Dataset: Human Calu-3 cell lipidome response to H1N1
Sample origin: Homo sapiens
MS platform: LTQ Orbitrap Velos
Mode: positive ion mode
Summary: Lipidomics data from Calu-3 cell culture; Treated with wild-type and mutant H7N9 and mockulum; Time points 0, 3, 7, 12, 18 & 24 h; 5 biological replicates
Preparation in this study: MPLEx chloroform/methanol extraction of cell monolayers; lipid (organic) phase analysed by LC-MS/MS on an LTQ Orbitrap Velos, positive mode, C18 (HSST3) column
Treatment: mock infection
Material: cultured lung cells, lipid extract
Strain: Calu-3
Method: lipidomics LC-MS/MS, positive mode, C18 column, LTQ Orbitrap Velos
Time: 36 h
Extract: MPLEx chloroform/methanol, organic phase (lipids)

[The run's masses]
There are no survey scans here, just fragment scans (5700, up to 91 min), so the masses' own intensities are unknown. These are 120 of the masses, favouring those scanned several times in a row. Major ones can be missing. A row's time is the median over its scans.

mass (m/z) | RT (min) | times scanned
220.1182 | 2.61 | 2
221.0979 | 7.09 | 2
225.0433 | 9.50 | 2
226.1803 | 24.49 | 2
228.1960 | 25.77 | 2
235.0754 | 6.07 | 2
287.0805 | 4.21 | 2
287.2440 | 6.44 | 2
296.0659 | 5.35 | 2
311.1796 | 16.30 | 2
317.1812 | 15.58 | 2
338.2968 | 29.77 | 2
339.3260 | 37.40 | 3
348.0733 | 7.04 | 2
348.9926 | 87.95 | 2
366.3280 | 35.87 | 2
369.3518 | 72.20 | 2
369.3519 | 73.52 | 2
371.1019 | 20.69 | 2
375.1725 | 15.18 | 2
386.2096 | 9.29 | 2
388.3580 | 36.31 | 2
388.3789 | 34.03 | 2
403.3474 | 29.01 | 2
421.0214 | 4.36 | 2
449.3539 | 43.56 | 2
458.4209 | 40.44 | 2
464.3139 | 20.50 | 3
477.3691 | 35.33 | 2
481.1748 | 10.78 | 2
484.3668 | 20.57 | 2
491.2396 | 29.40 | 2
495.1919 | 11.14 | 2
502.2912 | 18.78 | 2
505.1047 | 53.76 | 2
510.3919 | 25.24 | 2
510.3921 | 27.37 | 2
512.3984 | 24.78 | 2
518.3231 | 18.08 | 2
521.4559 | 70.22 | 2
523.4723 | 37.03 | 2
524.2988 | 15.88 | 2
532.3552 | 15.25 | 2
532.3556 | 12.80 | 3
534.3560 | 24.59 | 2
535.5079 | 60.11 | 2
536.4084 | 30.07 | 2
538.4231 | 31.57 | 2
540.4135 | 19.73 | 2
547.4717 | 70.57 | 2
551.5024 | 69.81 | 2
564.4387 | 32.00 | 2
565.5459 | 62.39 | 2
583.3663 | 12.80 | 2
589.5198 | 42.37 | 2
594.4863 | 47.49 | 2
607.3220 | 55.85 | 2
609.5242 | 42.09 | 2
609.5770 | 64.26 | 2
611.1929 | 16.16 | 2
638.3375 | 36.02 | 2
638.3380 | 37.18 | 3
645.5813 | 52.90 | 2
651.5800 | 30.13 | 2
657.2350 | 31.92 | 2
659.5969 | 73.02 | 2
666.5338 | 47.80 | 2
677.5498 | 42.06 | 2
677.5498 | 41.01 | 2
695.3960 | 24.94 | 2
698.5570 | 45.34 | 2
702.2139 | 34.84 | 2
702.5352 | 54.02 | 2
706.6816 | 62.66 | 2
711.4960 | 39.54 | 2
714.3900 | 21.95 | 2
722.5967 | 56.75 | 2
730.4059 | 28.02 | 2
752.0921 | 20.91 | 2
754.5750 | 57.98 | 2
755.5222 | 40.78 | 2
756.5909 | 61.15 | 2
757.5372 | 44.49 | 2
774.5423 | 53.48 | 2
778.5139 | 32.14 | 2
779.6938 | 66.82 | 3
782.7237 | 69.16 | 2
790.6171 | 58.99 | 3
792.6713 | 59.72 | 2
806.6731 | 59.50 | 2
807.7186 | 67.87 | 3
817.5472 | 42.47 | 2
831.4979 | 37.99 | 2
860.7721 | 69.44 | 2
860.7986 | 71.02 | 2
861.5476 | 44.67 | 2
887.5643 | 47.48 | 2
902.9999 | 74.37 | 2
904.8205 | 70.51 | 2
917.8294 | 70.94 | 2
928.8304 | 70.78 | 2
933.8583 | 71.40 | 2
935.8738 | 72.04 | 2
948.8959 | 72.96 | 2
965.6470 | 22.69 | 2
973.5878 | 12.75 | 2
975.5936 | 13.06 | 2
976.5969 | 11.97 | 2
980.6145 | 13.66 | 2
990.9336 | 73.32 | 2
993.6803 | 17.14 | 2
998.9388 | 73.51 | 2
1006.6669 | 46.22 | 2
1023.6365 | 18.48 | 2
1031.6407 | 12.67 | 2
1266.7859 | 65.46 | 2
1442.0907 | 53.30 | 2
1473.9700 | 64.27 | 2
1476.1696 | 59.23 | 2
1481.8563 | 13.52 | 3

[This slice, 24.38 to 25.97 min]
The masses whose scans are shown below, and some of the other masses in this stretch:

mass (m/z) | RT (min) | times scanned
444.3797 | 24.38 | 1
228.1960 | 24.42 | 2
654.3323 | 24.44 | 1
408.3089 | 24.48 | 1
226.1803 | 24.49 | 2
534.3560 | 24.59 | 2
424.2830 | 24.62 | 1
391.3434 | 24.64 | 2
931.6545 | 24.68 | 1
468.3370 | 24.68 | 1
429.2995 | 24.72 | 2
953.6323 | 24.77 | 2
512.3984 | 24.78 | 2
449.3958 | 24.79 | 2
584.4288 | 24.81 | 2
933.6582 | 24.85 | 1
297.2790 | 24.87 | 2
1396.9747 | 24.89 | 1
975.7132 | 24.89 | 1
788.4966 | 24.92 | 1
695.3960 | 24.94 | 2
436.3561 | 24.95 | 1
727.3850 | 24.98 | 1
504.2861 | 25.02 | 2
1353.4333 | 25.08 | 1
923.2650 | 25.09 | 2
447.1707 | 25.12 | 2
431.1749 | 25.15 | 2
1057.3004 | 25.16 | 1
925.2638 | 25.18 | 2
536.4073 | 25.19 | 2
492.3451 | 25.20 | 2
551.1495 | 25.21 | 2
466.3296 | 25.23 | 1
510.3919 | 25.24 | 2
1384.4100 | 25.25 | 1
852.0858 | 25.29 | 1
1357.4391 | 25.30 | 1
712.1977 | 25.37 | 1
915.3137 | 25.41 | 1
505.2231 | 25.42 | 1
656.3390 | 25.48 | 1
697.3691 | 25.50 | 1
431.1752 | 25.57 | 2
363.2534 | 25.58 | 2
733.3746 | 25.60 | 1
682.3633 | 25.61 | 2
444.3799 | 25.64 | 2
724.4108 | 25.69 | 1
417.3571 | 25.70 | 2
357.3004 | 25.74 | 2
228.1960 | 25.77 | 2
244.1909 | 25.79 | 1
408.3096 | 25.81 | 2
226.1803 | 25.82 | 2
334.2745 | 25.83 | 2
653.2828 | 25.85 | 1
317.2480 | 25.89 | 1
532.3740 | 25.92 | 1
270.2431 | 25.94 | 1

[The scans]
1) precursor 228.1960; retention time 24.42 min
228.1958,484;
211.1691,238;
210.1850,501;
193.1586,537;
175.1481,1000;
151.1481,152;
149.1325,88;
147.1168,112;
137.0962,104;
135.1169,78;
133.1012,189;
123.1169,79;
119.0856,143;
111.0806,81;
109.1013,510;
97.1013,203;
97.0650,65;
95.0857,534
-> Assigned ions: 211.1691 C13H23O2+, 210.1850 C13H24NO+, 193.1586 C13H21O+, 175.1481 C13H19+, 109.1013 C8H13+, 95.0857 C7H11+. The ion is C13H26NO2+.

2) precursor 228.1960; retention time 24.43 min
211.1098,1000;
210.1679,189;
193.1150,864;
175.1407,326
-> Tentative composition C13H26NO2+. A better scan would help confirm this. Much of the strong signal is not assigned to this ion.

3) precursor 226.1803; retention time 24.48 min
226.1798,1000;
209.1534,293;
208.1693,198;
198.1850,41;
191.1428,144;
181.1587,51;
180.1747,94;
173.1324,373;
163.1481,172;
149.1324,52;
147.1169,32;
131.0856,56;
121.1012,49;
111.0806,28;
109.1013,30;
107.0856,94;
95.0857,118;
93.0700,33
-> Peaks explained: 209.1534 C13H21O2+, 208.1693 C13H22NO+, 173.1324 C13H17+, 163.1481 C12H19+. The ion is C13H24NO2+.

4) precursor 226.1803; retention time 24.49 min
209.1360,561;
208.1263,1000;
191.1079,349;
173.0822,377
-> Tentative composition C13H24NO2+. A better scan would help confirm this. Much of the strong signal is not assigned to this ion.

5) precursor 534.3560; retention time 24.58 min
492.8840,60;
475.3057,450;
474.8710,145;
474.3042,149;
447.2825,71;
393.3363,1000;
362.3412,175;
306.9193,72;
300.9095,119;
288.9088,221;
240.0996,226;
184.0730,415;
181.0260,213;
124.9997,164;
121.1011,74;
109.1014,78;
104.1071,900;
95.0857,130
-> Peaks explained: 393.3363 C25H45O3+, 184.0730 C5H15NO4P+, 104.1071 C5H14NO+. The ion is C27H53NO7P+.

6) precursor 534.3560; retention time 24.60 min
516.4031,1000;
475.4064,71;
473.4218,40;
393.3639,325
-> Tentative composition C27H53NO7P+. Much of the strong signal is not assigned to this ion.

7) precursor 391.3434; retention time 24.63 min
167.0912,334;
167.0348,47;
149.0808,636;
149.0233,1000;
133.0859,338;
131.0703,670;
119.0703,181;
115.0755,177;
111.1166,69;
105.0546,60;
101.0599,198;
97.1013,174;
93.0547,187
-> Assigned product ions: 167.0912 C6H15O5+, 149.0808 C6H13O4+, 131.0703 C6H11O3+. Likely formula C22H46O5 ([M+H]+, ion C22H47O5+).
Chance of each structure for C22H46O5 [M+H]+:
CC(C)CCCC(C)CCCC(C)CCCOCC(O)COCC(O)CO, p=0.28
3-(3-hexadecoxy-2-hydroxypropoxy)propane-1,2-diol, CCCCCCCCCCCCCCCCOCC(O)COCC(O)CO, p=0.13
CCCCC(CC)COCC(O)COCC(O)COCC(CC)CCCC, p=0.07
something else, p=0.52

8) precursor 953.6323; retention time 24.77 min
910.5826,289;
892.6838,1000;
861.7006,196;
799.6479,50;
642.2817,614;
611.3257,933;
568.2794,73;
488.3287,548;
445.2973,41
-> Tentative composition C46H96N2NaO12P2+. Another ion of the same compound would help confirm this.

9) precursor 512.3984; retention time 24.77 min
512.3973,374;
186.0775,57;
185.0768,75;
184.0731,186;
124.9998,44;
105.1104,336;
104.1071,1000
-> Tentative composition C26H57NO6P+. The selected precursor is its M+2 isotope peak.

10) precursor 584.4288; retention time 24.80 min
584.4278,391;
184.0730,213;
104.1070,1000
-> By mass alone: 104.1070 C5H14NO+. Often a marker: 104.1070 (choline); isomers are possible. Ranked ion formulas (unconfirmed): C29H63NO8P+, score 0.45; C36H58NO5+, score 0.08. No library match.

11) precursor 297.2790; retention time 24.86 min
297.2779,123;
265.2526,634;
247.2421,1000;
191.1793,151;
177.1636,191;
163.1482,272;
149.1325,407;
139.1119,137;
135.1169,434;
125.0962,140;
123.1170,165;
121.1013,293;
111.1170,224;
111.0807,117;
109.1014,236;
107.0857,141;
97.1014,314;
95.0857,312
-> Precursor loses CH4O to 265.2526. Assigned ions: 265.2526 C18H33O+, 247.2421 C18H31+, 135.1169 C10H15+. Likely formula C19H36O2 ([M+H]+, ion C19H37O2+).

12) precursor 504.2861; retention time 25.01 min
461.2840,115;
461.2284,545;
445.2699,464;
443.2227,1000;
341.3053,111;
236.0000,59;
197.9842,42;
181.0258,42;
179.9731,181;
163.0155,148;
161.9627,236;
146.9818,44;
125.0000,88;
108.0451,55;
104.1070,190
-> By mass alone: 108.0451 C6H6NO+, 104.1070 C5H14NO+. Often a marker: 104.1070 (choline); isomers are possible. No formula scored well. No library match.

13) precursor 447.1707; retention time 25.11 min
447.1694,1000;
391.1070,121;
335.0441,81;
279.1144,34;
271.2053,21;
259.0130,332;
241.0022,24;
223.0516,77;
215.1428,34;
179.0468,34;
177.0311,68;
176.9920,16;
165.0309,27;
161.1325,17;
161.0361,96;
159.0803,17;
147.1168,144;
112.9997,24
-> Precursor loses C4H8 to 391.1070. By mass alone: 161.1325 C12H17+, 147.1168 C11H15+. Ranked ion formulas (unconfirmed): C20H33O7P2+, score 0.13. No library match.

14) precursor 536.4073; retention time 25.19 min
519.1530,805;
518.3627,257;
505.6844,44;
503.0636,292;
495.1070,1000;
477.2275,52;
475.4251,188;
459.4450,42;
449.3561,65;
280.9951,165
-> The ion is C28H59NO6P+. A better scan would help confirm this. Much of the strong signal is not assigned to this ion.

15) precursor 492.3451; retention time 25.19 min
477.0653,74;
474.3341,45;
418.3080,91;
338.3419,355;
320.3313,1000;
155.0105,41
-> Assigned ions: 418.3080 C22H45NO4P+, 338.3419 C22H44NO+, 320.3313 C22H42N+. Likely the lipid LPE O-20:2 (C25H50NO6P, [M+H]+).

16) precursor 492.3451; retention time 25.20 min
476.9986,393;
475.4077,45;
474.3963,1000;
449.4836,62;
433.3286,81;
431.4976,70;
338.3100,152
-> The ion is C25H51NO6P+. A better scan would help confirm this.

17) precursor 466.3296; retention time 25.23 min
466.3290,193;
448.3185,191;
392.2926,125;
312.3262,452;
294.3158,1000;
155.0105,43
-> Fragment formulas: 312.3262 C20H42NO+, 294.3158 C20H40N+. Likely formula C23H48NO6P ([M+H]+, ion C23H49NO6P+).

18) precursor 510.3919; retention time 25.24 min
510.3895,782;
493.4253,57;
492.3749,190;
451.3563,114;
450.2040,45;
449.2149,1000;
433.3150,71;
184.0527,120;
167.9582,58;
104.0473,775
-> Tentative composition C26H57NO6P+. A better scan would help confirm this.

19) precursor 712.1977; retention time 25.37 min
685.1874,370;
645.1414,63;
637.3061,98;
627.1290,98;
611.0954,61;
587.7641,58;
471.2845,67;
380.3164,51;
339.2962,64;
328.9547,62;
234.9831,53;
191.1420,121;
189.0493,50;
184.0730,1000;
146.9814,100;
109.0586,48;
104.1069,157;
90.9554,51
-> Precursor loses HCN to 685.1874. By mass alone: 104.1069 C5H14NO+. Often a marker: 104.1069 (choline); isomers are possible. No formula scored well. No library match.

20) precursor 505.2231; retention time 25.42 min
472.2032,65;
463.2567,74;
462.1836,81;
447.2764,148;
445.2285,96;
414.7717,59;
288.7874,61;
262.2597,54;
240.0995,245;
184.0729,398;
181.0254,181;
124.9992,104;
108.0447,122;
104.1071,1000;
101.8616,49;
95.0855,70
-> By mass alone: 108.0447 C6H6NO+, 104.1071 C5H14NO+, 95.0855 C7H11+. Often a marker: 104.1071 (choline); isomers are possible. No formula scored well. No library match.

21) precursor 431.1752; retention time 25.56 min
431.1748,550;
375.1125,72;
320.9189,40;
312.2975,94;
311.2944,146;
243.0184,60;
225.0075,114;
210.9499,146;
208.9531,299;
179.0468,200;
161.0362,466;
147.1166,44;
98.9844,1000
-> Peaks explained: 375.1125 C16H25O6P2+, 243.0184 C6H13O6P2+, 225.0075 C6H11O5P2+, 161.0362 C6H10O3P+, 147.1166 C11H15+. Tentative composition C20H33O6P2+.

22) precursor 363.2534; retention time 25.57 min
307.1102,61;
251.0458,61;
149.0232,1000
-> Tentative composition C22H35O4+. A better scan would help confirm this.

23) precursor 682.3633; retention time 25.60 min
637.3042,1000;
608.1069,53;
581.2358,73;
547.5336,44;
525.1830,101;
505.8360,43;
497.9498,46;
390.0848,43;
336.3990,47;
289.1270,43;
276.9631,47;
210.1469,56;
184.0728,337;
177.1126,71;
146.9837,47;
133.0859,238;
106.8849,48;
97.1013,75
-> Precursor loses C2H7N to 637.3042. By mass alone: 133.0859 C6H13O3+, 97.1013 C7H13+. Often a marker: 133.0859 (polyethylene glycol unit); isomers are possible. No formula scored well. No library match.

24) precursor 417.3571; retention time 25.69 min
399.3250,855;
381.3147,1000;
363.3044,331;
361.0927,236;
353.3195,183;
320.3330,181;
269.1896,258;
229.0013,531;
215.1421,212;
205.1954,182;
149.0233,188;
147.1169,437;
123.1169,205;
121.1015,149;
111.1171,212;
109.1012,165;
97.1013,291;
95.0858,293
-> By mass alone: 147.1169 C11H15+, 123.1169 C9H15+, 111.1171 C8H15+, 97.1013 C7H13+, 95.0858 C7H11+. No formula scored well. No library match.

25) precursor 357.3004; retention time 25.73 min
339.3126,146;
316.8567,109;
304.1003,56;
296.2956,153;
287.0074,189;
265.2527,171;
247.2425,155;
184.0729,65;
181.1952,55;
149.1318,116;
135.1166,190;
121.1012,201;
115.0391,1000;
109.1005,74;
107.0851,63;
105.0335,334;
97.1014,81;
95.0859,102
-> The ion is C21H41O4+. A better scan would help confirm this.

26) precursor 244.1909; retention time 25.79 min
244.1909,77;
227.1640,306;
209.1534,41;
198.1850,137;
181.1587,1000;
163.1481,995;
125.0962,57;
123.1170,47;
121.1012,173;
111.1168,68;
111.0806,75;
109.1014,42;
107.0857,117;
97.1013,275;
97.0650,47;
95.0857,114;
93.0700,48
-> Assigned product ions: 181.1587 C12H21O+, 163.1481 C12H19+. The ion is C13H26NO3+.

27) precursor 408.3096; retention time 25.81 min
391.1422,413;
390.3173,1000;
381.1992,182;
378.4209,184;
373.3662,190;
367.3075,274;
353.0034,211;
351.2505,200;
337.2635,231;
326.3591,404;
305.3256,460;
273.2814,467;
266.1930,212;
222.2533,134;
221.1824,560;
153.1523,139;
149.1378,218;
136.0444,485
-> Tentative composition C24H42NO4+. A better scan would help confirm this.

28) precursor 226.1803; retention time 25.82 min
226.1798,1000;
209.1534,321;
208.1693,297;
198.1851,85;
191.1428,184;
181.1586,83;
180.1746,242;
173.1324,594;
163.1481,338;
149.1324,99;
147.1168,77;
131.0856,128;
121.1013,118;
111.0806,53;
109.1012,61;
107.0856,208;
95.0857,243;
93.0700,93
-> Fragments: 209.1534 C13H21O2+, 208.1693 C13H22NO+, 173.1324 C13H17+, 163.1481 C12H19+. The ion is C13H24NO2+.

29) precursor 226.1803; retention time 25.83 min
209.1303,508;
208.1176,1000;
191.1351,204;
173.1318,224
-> The ion is C13H24NO2+. A better scan would help confirm this. Much of the strong signal is not assigned to this ion.

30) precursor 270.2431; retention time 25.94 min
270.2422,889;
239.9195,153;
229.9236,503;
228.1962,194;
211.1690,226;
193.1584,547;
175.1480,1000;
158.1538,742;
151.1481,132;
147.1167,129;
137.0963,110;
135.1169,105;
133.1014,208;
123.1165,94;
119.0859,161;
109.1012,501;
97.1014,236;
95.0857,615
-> Peaks explained: 175.1480 C13H19+, 158.1538 C9H20NO+. The ion is C16H32NO2+.

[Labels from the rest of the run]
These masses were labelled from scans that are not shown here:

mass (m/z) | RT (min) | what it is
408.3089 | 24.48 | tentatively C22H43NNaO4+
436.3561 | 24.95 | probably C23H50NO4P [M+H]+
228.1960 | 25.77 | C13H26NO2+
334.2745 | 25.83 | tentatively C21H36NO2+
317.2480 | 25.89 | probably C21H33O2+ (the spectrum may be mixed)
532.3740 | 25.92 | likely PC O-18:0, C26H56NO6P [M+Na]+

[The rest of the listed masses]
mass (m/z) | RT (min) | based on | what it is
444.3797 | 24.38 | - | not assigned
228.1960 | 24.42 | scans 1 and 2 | C13H26NO2+
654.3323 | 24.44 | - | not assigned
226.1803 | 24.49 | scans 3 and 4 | C13H24NO2+
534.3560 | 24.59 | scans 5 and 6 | C27H53NO7P+
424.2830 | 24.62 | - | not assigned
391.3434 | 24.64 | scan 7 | probably C22H46O5 [M+H]+
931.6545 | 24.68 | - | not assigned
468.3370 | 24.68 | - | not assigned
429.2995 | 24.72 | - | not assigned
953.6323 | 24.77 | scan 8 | tentatively C46H96N2NaO12P2+
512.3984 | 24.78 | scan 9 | perhaps an isotope peak of C26H57NO6P+
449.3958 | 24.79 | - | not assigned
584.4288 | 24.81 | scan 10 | not assigned
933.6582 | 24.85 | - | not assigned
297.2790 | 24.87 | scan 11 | probably C19H36O2 [M+H]+
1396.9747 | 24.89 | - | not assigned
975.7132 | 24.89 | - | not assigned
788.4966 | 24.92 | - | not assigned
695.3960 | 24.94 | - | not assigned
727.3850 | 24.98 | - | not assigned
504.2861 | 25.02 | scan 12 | not assigned
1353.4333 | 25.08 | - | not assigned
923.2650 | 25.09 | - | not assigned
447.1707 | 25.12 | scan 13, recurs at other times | not assigned (perhaps background, or a peak's tail)
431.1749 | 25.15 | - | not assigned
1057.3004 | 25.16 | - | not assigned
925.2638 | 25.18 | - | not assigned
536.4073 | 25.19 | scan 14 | probably C28H59NO6P+ (the spectrum may be mixed)
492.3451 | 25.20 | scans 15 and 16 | likely LPE O-20:2, C25H50NO6P [M+H]+
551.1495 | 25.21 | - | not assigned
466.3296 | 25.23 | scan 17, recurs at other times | probably C23H48NO6P [M+H]+ (perhaps background, or a peak's tail)
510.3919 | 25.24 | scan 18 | tentatively C26H57NO6P+
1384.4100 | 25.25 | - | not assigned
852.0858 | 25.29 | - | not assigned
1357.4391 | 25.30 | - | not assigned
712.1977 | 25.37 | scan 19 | not assigned
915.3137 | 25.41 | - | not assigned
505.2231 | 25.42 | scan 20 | not assigned
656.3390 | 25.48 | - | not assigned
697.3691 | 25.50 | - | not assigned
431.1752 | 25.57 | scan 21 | tentatively C20H33O6P2+
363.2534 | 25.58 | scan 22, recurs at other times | tentatively C22H35O4+ (perhaps background, or a peak's tail)
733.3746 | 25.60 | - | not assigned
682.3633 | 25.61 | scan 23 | not assigned
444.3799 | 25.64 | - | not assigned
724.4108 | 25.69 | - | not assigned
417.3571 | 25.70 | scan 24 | not assigned
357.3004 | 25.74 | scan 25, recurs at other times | probably C21H41O4+ (perhaps background, or a peak's tail)
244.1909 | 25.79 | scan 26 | C13H26NO3+
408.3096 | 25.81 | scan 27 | tentatively C24H42NO4+
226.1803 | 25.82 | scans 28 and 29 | C13H24NO2+
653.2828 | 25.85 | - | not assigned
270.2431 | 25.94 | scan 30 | C16H32NO2+